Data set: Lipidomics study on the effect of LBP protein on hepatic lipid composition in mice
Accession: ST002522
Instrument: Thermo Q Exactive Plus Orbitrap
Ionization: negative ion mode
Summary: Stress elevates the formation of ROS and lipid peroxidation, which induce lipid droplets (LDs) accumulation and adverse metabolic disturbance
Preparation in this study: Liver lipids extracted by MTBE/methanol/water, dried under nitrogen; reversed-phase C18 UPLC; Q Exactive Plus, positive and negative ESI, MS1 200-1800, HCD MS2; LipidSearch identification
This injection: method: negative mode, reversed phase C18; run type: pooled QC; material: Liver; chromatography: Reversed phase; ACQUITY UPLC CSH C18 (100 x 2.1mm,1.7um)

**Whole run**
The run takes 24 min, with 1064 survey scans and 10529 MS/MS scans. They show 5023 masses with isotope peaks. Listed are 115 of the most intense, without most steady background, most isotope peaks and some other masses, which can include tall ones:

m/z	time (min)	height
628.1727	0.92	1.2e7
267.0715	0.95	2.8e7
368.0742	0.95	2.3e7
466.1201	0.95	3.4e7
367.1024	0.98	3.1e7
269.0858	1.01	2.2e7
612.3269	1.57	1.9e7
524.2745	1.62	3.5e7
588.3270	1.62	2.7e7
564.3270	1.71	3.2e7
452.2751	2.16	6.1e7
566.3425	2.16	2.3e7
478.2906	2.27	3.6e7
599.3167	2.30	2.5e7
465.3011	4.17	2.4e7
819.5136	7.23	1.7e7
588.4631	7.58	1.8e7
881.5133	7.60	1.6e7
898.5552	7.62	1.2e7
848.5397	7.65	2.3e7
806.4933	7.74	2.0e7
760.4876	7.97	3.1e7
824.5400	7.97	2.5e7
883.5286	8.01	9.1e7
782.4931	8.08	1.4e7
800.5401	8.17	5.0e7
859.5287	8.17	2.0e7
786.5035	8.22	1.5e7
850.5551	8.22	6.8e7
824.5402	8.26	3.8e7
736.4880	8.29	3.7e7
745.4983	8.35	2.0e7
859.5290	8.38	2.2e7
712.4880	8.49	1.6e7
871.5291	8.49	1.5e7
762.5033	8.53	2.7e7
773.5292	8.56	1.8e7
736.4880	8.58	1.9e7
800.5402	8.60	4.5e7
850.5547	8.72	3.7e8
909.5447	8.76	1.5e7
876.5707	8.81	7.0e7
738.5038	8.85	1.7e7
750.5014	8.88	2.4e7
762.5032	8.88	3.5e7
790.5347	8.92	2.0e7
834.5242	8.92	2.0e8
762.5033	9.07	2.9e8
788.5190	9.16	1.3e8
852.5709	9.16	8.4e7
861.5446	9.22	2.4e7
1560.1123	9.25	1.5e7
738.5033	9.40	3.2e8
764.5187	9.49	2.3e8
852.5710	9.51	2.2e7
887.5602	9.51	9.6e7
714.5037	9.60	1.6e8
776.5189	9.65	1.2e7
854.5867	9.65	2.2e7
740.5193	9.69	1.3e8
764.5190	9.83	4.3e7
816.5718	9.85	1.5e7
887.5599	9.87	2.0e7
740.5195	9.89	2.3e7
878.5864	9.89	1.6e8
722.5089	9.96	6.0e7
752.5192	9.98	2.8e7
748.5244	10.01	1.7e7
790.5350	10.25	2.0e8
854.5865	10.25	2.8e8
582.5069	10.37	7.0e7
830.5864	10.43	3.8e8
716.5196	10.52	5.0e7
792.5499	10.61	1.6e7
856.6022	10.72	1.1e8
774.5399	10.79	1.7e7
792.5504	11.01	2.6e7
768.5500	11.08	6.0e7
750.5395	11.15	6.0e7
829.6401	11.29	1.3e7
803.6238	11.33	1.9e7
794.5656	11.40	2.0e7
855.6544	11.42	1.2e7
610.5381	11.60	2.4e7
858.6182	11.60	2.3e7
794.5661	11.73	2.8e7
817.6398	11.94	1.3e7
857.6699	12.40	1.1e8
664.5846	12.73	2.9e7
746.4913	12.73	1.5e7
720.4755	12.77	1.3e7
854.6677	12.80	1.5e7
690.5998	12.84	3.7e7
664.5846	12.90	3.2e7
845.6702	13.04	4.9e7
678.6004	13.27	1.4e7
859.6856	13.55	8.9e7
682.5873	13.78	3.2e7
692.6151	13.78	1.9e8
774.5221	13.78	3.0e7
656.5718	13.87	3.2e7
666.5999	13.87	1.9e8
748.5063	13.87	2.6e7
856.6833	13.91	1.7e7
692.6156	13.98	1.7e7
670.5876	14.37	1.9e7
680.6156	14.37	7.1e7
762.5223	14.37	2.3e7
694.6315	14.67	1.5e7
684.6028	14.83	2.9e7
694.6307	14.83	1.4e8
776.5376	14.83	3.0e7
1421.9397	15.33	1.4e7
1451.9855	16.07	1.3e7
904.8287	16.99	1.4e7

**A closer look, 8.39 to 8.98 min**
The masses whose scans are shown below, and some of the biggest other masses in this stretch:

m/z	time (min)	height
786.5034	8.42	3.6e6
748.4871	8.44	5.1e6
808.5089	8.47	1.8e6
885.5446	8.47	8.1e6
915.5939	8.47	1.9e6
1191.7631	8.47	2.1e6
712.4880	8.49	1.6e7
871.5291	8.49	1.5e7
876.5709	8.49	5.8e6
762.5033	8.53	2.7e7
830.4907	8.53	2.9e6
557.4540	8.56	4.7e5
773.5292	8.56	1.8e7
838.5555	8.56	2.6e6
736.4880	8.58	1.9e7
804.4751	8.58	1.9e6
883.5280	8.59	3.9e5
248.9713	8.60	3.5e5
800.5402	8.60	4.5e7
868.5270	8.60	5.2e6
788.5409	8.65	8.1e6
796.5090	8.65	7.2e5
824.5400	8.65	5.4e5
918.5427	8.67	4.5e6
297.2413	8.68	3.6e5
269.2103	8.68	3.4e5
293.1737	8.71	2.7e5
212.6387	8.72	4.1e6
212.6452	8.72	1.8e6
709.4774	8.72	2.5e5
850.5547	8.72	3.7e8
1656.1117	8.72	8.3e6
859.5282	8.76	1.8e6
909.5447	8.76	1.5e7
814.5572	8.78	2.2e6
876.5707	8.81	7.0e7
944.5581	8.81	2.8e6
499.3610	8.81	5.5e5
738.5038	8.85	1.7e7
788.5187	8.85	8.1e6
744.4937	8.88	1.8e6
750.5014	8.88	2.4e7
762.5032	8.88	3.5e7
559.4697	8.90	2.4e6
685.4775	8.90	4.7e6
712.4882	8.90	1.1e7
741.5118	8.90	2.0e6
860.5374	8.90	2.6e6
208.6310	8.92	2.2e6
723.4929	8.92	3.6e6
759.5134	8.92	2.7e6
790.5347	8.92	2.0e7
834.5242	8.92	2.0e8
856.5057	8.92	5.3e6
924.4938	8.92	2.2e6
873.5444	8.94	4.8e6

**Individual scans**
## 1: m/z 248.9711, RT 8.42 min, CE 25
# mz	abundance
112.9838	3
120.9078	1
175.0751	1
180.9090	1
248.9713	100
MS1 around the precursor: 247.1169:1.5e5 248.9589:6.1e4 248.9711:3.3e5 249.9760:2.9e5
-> Likely inorganic or metal-containing ion. Confidence 0.65.

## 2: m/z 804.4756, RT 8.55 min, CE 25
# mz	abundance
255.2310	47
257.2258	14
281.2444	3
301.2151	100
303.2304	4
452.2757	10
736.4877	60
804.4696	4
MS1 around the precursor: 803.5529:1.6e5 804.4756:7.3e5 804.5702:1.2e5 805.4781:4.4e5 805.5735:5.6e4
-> Likely the lipid PE 36:5 (C41H72NO8P, [M-H+HCOONa]-). This ion alone may not settle the call. Confidence 0.90.
Assigned peaks:
255.2310 = C16H31O2-
257.2258 = C19H29-
301.2151 = C20H29O2-
303.2304 = C20H31O2-
736.4877 = C41H71NO8P- (CHNaO2 lost)
804.4696 = C42H72NNaO10P- precursor

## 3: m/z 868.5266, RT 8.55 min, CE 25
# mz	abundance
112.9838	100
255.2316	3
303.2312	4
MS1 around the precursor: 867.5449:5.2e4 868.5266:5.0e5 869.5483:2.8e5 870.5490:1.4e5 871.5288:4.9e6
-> Best ion formula, uncertain: C44H80NNaO12P-. This ion alone may not settle the call. Confidence 0.86.
Assigned peaks:
112.9838 = C2H2NaO4-
303.2312 = C20H31O2-

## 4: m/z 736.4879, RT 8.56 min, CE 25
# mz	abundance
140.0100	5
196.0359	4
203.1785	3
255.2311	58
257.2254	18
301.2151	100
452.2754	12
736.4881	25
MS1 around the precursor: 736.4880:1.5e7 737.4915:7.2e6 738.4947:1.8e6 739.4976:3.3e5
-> Comes out with scan 2, and together they fit one molecule, C41H72NO8P, as [M-H+HCOONa]- there and [M-H]- here. Lipid: PE 16:0_20:5 (C41H72NO8P, [M-H]-). Chain lengths come from the fragments; sn-positions and double-bond positions are open.
Assigned peaks:
140.0100 = C2H7NO4P-
196.0359 = C5H11NO5P-
255.2311 = C16H31O2-
257.2254 = C19H29-
301.2151 = C20H29O2-
452.2754 = C21H43NO7P-
736.4881 = C41H71NO8P- precursor

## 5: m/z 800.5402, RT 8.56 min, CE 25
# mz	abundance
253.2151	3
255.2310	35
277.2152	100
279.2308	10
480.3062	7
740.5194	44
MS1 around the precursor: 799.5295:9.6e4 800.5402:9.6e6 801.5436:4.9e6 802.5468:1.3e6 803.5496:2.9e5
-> [M+HCOO]- of PC 16:0_18:3, C42H78NO8P (rule-based lipid annotation). Double-bond positions are not determined.
Assigned peaks:
255.2310 = C16H31O2-
277.2152 = C18H29O2-
279.2308 = C18H31O2-
480.3062 = C23H47NO7P-
740.5194 = C41H75NO8P- (C2H4O2 lost)

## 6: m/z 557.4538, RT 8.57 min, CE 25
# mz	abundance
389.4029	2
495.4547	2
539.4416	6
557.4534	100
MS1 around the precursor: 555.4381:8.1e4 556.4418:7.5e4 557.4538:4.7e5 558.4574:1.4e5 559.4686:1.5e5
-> The ion is C36H61O4-. Confidence 0.91.
Assigned peaks:
495.4547 = C35H59O- (CH2O3 lost)
539.4416 = C36H59O3- (H2O lost)
557.4534 = C36H61O4- precursor
Candidates for C36H62O4 [M-H]-, with the chance of each:
CCCCCC=CCC1C(CCCCCC)C=CC(CCCCCCCC(=O)O)C12CCCCCCC2C(=O)O (17%)
CCCCCCC1C=CC2(CCCCCCC2C(=O)O)C(C=CCCCCCCCC(=O)O)C1CCCCCC (8%)
CCCCCC1C=CC2C(C=CC(CCCCCCCC(=O)O)C2CCCCCCCC(=O)O)C1CCCCC (8%)
other (67%)

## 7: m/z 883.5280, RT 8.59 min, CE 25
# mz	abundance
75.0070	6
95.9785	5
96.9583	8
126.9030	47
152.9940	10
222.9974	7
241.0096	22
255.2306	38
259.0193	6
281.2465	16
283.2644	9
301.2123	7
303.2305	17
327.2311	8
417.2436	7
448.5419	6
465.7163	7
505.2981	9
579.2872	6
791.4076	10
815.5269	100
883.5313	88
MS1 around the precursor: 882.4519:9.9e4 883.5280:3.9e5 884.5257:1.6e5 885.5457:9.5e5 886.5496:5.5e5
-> The ion is C47H80O13P-. This scan alone may not settle the call.

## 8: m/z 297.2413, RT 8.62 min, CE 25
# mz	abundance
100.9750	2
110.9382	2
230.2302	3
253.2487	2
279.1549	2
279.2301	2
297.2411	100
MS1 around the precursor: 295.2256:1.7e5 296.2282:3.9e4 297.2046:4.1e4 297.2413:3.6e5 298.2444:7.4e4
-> Best ion formula, uncertain: C18H33O3-. This scan alone may not settle the call.

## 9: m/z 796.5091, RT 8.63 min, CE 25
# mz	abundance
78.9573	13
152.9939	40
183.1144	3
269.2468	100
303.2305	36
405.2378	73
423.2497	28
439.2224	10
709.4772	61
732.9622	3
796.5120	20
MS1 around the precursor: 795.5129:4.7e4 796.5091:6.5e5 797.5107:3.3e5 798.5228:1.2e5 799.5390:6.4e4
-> Level 3: PS 17:0_20:4 | C43H76NO10P | [M-H]-. Double-bond positions are not determined.
Assigned peaks:
152.9939 = C3H6O5P-
269.2468 = C17H33O2-
303.2305 = C20H31O2-
405.2378 = C20H38O6P-
439.2224 = C23H36O6P-
709.4772 = C40H70O8P- (C3H5NO2 lost)
796.5120 = C43H75NO10P- precursor

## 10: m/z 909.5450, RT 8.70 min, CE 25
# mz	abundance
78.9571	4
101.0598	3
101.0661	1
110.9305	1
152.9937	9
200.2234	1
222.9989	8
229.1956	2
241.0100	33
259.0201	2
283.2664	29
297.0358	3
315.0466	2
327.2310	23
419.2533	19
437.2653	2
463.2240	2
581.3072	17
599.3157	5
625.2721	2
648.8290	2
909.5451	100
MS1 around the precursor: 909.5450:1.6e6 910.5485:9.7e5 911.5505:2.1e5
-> PI 40:6, C49H83O13P, [M-H]- (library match). Only the total of carbons and double bonds is known. (phosphatidylinositol).
Assigned peaks:
152.9937 = C3H6O5P-
222.9989 = C6H8O7P-
241.0100 = C6H10O8P-
259.0201 = C6H12O9P-
297.0358 = C9H14O9P-
315.0466 = C9H16O10P-
327.2310 = C22H31O2-
419.2533 = C21H40O6P-
463.2240 = C32H31O3-
599.3157 = C27H52O12P-
625.2721 = C31H46O11P-
909.5451 = C49H82O13P- precursor

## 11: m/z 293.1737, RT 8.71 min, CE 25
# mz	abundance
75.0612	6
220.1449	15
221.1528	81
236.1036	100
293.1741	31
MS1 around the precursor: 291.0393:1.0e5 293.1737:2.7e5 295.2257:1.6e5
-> Ion C17H25O4-, likely [M-H]- of C17H26O4; structure open. Confidence 0.99.
Assigned peaks:
220.1449 = C14H20O2-•
221.1528 = C14H21O2- (C3H4O2 lost)
236.1036 = C13H16O4-•
293.1741 = C17H25O4- precursor
Candidates for C17H26O4 [M-H]-, with the chance of each:
CC(C)(C)C1=CC(O)(CCC(=O)O)C=C(C(C)(C)C)C1=O (37%)
CCOC(=O)C1=CC(O)(C(C)(C)C)C(=O)C(C(C)(C)C)=C1 (4%)
(3,5-ditert-butyl-4-hydroxyphenyl) 3-hydroxypropanoate, CC(C)(C)c1cc(OC(=O)CCO)cc(C(C)(C)C)c1O (4%)
other (55%)

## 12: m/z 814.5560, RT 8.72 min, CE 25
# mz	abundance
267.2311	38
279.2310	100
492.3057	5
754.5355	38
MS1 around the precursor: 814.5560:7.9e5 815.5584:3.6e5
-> Fragments are those of a phosphatidylcholine. Mass fits PC 17:1_18:2, C43H80NO8P, as [M+HCOO]-. Double-bond positions are not determined.
Assigned peaks:
267.2311 = C17H31O2-
279.2310 = C18H31O2-
492.3057 = C24H47NO7P-
754.5355 = C42H77NO8P- (C2H4O2 lost)

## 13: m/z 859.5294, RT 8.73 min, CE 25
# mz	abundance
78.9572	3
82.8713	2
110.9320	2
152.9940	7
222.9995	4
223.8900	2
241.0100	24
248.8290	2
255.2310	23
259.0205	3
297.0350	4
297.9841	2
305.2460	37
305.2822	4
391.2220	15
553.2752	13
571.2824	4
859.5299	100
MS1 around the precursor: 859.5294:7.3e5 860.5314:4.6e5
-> phosphatidylinositol; PI 16:0_20:3; C45H81O13P; [M-H]-. Chain lengths come from the fragments; sn-positions and double-bond positions are open.
Assigned peaks:
152.9940 = C3H6O5P-
222.9995 = C6H8O7P-
241.0100 = C6H10O8P-
255.2310 = C16H31O2-
259.0205 = C6H12O9P-
297.0350 = C9H14O9P-
305.2460 = C20H33O2-
305.2822 = C21H37O-
391.2220 = C19H36O6P-
553.2752 = C25H46O11P-
859.5299 = C45H80O13P- precursor

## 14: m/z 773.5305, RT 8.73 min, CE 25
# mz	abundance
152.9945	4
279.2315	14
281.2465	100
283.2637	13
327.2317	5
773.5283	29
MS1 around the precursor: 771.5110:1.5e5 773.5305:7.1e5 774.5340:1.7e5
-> Level 3: PG 18:1_18:1 | C42H79O10P | [M-H]-. Chain lengths come from the fragments; sn-positions and double-bond positions are open.
Assigned peaks:
152.9945 = C3H6O5P-
279.2315 = C18H31O2-
281.2465 = C18H33O2-
773.5283 = C42H78O10P- precursor

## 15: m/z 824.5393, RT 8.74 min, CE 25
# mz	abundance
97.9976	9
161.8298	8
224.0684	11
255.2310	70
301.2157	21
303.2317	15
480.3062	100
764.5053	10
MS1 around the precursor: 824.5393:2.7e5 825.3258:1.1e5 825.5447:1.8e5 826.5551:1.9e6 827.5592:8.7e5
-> Ion C45H79NO10P-, likely [M+HCOO]- of C44H78NO8P; structure open. Confidence 0.92. Class: Glycerophospholipids.
Assigned peaks:
224.0684 = C7H15NO5P-
255.2310 = C16H31O2-
301.2157 = C20H29O2-
480.3062 = C23H47NO7P-

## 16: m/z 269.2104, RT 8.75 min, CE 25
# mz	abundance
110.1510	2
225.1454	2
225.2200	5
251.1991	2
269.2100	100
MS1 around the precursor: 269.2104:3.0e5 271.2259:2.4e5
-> The ion is C16H29O3-. Confidence 0.98.
Assigned peaks:
225.2200 = C15H29O- (CO2 lost)
251.1991 = C16H27O2- (H2O lost)
269.2100 = C16H29O3- precursor

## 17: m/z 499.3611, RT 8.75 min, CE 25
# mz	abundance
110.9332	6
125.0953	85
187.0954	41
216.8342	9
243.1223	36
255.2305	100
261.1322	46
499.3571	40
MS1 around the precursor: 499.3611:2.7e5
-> The ion is C28H51O7-. Confidence 1.00.
Assigned peaks:
125.0953 = C8H13O-
187.0954 = C9H15O4-
243.1223 = C12H19O5-
255.2305 = C16H31O2-
261.1322 = C12H21O6-
499.3571 = C28H51O7- precursor

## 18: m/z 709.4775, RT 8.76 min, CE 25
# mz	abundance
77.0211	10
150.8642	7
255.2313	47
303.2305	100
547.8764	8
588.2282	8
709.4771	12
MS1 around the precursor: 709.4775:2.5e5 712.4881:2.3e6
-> [M-H]- of C40H71O8P: CCC=CCC=CCC=CCC=CCCCCCCC(=O)OC(COC(=O)CCCCCCCCCCCCCCC)COP(=O)(O)OC, or an isomer much like it. Confidence 0.94. Class: Glycerophospholipids.
Assigned peaks:
255.2313 = C16H31O2-
303.2305 = C20H31O2-
709.4771 = C40H70O8P- precursor
Candidates for C40H71O8P [M-H]-, with the chance of each:
CCC=CCC=CCC=CCC=CCCCCCCC(=O)OC(COC(=O)CCCCCCCCCCCCCCC)COP(=O)(O)OC (22%)
CCCCCC=CCC=CCC=CCC=CCCCC(=O)OC(COC(=O)CCCCCCCCCCCCCCC)COP(=O)(O)CO (16%)
CCC=CCC=CCC=CCC=CCCCCCCC(=O)OC(COC(=O)CCCCCCCCCCCCCC)COP(=O)(O)OCC (15%)
CCC=CCC=CCC=CCC=CCCC(=O)OC(COC(=O)CCCCCCCCCCCCCCCCCCC)COP(=O)(O)OC (4%)
other (43%)

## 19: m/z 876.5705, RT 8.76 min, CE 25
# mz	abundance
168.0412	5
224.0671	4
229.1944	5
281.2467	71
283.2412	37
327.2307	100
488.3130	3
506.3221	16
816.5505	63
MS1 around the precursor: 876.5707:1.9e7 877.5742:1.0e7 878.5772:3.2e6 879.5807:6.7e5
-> PC 18:1_22:6, C48H82NO8P, [M+HCOO]-; phosphatidylcholine by its class-specific fragments.
Assigned peaks:
168.0412 = C4H11NO4P-
229.1944 = C17H25-
281.2467 = C18H33O2-
283.2412 = C21H31-
327.2307 = C22H31O2-
506.3221 = C25H49NO7P-
816.5505 = C47H79NO8P- (C2H4O2 lost)

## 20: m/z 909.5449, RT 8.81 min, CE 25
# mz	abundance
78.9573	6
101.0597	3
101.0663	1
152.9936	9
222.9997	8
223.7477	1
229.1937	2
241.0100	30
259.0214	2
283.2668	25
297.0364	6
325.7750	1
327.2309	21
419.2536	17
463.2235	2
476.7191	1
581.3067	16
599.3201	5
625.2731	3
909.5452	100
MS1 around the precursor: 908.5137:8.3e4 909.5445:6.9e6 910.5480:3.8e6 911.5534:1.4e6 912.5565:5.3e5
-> The ion is C49H82O13P-. Confidence 0.99. Class: Glycerophospholipids.
Assigned peaks:
101.0597 = C5H9O2-
222.9997 = C6H8O7P-
229.1937 = C17H25-
241.0100 = C6H10O8P-
259.0214 = C6H12O9P-
297.0364 = C9H14O9P-
327.2309 = C22H31O2-
419.2536 = C21H40O6P-
463.2235 = C32H31O3-
581.3067 = C27H50O11P-
625.2731 = C31H46O11P-
909.5452 = C49H82O13P- precursor

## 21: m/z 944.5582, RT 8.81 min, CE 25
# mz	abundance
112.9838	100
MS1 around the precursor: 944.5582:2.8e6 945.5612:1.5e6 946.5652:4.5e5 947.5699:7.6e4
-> Appears at about the same time as scan 19, and the two masses fit one molecule, C48H82NO8P, as [M+HCOO]- there and [M+HCOO+HCOONa]- here. That would make the ion C50H84NNaO12P-.
Assigned peaks:
112.9838 = C2H2NaO4-

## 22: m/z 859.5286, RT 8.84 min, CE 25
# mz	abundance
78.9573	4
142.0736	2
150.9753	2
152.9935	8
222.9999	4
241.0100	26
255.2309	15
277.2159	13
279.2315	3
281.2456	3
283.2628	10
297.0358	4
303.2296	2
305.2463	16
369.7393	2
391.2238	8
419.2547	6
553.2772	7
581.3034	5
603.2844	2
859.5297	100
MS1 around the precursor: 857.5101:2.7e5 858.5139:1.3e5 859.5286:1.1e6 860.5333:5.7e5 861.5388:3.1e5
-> Lipid: PI 36:3 (C45H81O13P, [M-H]-). Only the total of carbons and double bonds is known.
Assigned peaks:
222.9999 = C6H8O7P-
241.0100 = C6H10O8P-
255.2309 = C16H31O2-
277.2159 = C18H29O2-
279.2315 = C18H31O2-
281.2456 = C18H33O2-
283.2628 = C18H35O2-
297.0358 = C9H14O9P-
305.2463 = C20H33O2-
391.2238 = C26H31O3-
581.3034 = C27H50O11P-
859.5297 = C45H80O13P- precursor

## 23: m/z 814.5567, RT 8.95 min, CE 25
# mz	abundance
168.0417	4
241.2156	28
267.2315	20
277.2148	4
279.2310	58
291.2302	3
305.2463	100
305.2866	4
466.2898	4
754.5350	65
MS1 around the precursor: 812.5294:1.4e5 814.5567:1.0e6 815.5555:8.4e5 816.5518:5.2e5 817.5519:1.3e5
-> Fragments are those of a phosphatidylcholine. Mass fits PC 35:3, C43H80NO8P, as [M+HCOO]-. Only the total of carbons and double bonds is known.
Assigned peaks:
241.2156 = C15H29O2-
267.2315 = C17H31O2-
279.2310 = C18H31O2-
305.2463 = C20H33O2-
466.2898 = C22H45NO7P-
754.5350 = C42H77NO8P- (C2H4O2 lost)

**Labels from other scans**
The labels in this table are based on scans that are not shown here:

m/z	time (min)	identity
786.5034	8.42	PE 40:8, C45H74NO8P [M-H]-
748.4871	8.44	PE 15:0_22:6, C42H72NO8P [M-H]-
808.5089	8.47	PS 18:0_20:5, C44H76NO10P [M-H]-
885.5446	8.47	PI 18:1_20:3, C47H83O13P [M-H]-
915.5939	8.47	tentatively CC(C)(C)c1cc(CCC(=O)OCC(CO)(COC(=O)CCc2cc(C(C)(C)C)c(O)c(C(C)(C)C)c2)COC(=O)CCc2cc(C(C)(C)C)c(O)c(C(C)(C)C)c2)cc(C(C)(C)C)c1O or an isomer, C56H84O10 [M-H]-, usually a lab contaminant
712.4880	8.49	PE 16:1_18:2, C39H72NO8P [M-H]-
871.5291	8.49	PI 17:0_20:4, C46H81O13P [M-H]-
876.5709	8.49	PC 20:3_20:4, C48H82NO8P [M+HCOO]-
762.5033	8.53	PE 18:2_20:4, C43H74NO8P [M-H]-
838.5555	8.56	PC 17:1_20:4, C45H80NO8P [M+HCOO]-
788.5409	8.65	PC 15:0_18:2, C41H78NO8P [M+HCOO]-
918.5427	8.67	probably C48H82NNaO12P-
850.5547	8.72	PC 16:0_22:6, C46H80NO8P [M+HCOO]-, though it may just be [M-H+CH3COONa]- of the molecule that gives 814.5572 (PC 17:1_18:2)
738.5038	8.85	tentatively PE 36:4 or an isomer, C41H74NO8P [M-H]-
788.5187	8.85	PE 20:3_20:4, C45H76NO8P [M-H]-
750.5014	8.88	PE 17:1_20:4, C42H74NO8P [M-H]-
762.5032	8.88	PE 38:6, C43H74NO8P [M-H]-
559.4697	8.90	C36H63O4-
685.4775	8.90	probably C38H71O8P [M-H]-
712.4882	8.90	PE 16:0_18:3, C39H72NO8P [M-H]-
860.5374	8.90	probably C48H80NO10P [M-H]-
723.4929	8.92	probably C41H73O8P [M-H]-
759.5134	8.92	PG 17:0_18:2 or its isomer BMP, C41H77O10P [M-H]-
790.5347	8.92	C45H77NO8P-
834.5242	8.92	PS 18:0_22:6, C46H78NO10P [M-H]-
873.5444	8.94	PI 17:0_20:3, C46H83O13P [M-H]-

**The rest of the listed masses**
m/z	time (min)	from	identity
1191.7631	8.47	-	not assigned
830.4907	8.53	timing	probably [M-H+HCOONa]- of the molecule that gives 762.5033 (PE 18:2_20:4)
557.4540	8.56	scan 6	C36H61O4-
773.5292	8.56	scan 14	PG 18:1_18:1 or its isomer BMP, C42H79O10P [M-H]-
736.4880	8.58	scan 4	PE 16:0_20:5, C41H72NO8P [M-H]-
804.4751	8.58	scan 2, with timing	probably [M-H+HCOONa]- of the molecule that gives 736.4880 (PE 16:0_20:5)
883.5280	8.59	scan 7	probably C47H80O13P-
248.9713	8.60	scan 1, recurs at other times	probably an inorganic or metal-containing ion (perhaps background, or a peak's tail)
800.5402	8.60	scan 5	PC 16:0_18:3, C42H78NO8P [M+HCOO]-
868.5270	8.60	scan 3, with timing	probably [M+HCOO+HCOONa]- of the molecule that gives 800.5402 (PC 16:0_18:3)
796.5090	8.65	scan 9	PS 17:0_20:4, C43H76NO10P [M-H]-
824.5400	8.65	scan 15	probably C44H78NO8P [M+HCOO]-
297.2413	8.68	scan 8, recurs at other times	tentatively C18H33O3- (perhaps background, or a peak's tail)
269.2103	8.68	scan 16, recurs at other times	C16H29O3- (perhaps background, or a peak's tail)
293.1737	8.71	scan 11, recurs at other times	probably C17H26O4 [M-H]- (perhaps background, or a peak's tail)
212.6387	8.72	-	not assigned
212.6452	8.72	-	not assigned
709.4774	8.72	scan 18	CCC=CCC=CCC=CCC=CCCCCCCC(=O)OC(COC(=O)CCCCCCCCCCCCCCC)COP(=O)(O)OC or an isomer, C40H71O8P [M-H]-
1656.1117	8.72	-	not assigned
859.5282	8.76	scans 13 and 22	PI 16:0_20:3, C45H81O13P [M-H]-
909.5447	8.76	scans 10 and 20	putatively PI 40:6, C49H83O13P [M-H]-
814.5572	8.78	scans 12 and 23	PC 17:1_18:2, C43H80NO8P [M+HCOO]-
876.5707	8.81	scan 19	PC 18:1_22:6, C48H82NO8P [M+HCOO]-
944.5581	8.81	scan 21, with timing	probably [M+HCOO+HCOONa]- of the molecule that gives 876.5707 (PC 18:1_22:6)
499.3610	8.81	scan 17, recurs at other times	C28H51O7- (perhaps background, or a peak's tail)
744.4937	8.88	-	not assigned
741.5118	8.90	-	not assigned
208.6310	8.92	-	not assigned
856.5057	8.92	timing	probably [M+Na-2H]- of the molecule that gives 834.5242 (PS 18:0_22:6)
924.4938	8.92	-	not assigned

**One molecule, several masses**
- At 8.53 min, 2 masses probably come from one molecule, PE 18:2_20:4 (C43H74NO8P): 762.5033 [M-H]- and 830.4907 [M-H+HCOONa]-.
- At 8.58 min, 2 masses probably come from one molecule, PE 16:0_20:5 (C41H72NO8P): 736.4880 [M-H]- and 804.4751 [M-H+HCOONa]-.
- At 8.60 min, 2 masses probably come from one molecule, PC 16:0_18:3 (C42H78NO8P): 800.5402 [M+HCOO]- and 868.5270 [M+HCOO+HCOONa]-.
- At 8.81 min, 2 masses probably come from one molecule, PC 18:1_22:6 (C48H82NO8P): 876.5707 [M+HCOO]- and 944.5581 [M+HCOO+HCOONa]-.
- At 8.92 min, 2 masses probably come from one molecule, PS 18:0_22:6 (C46H78NO10P): 834.5242 [M-H]- and 856.5057 [M+Na-2H]-.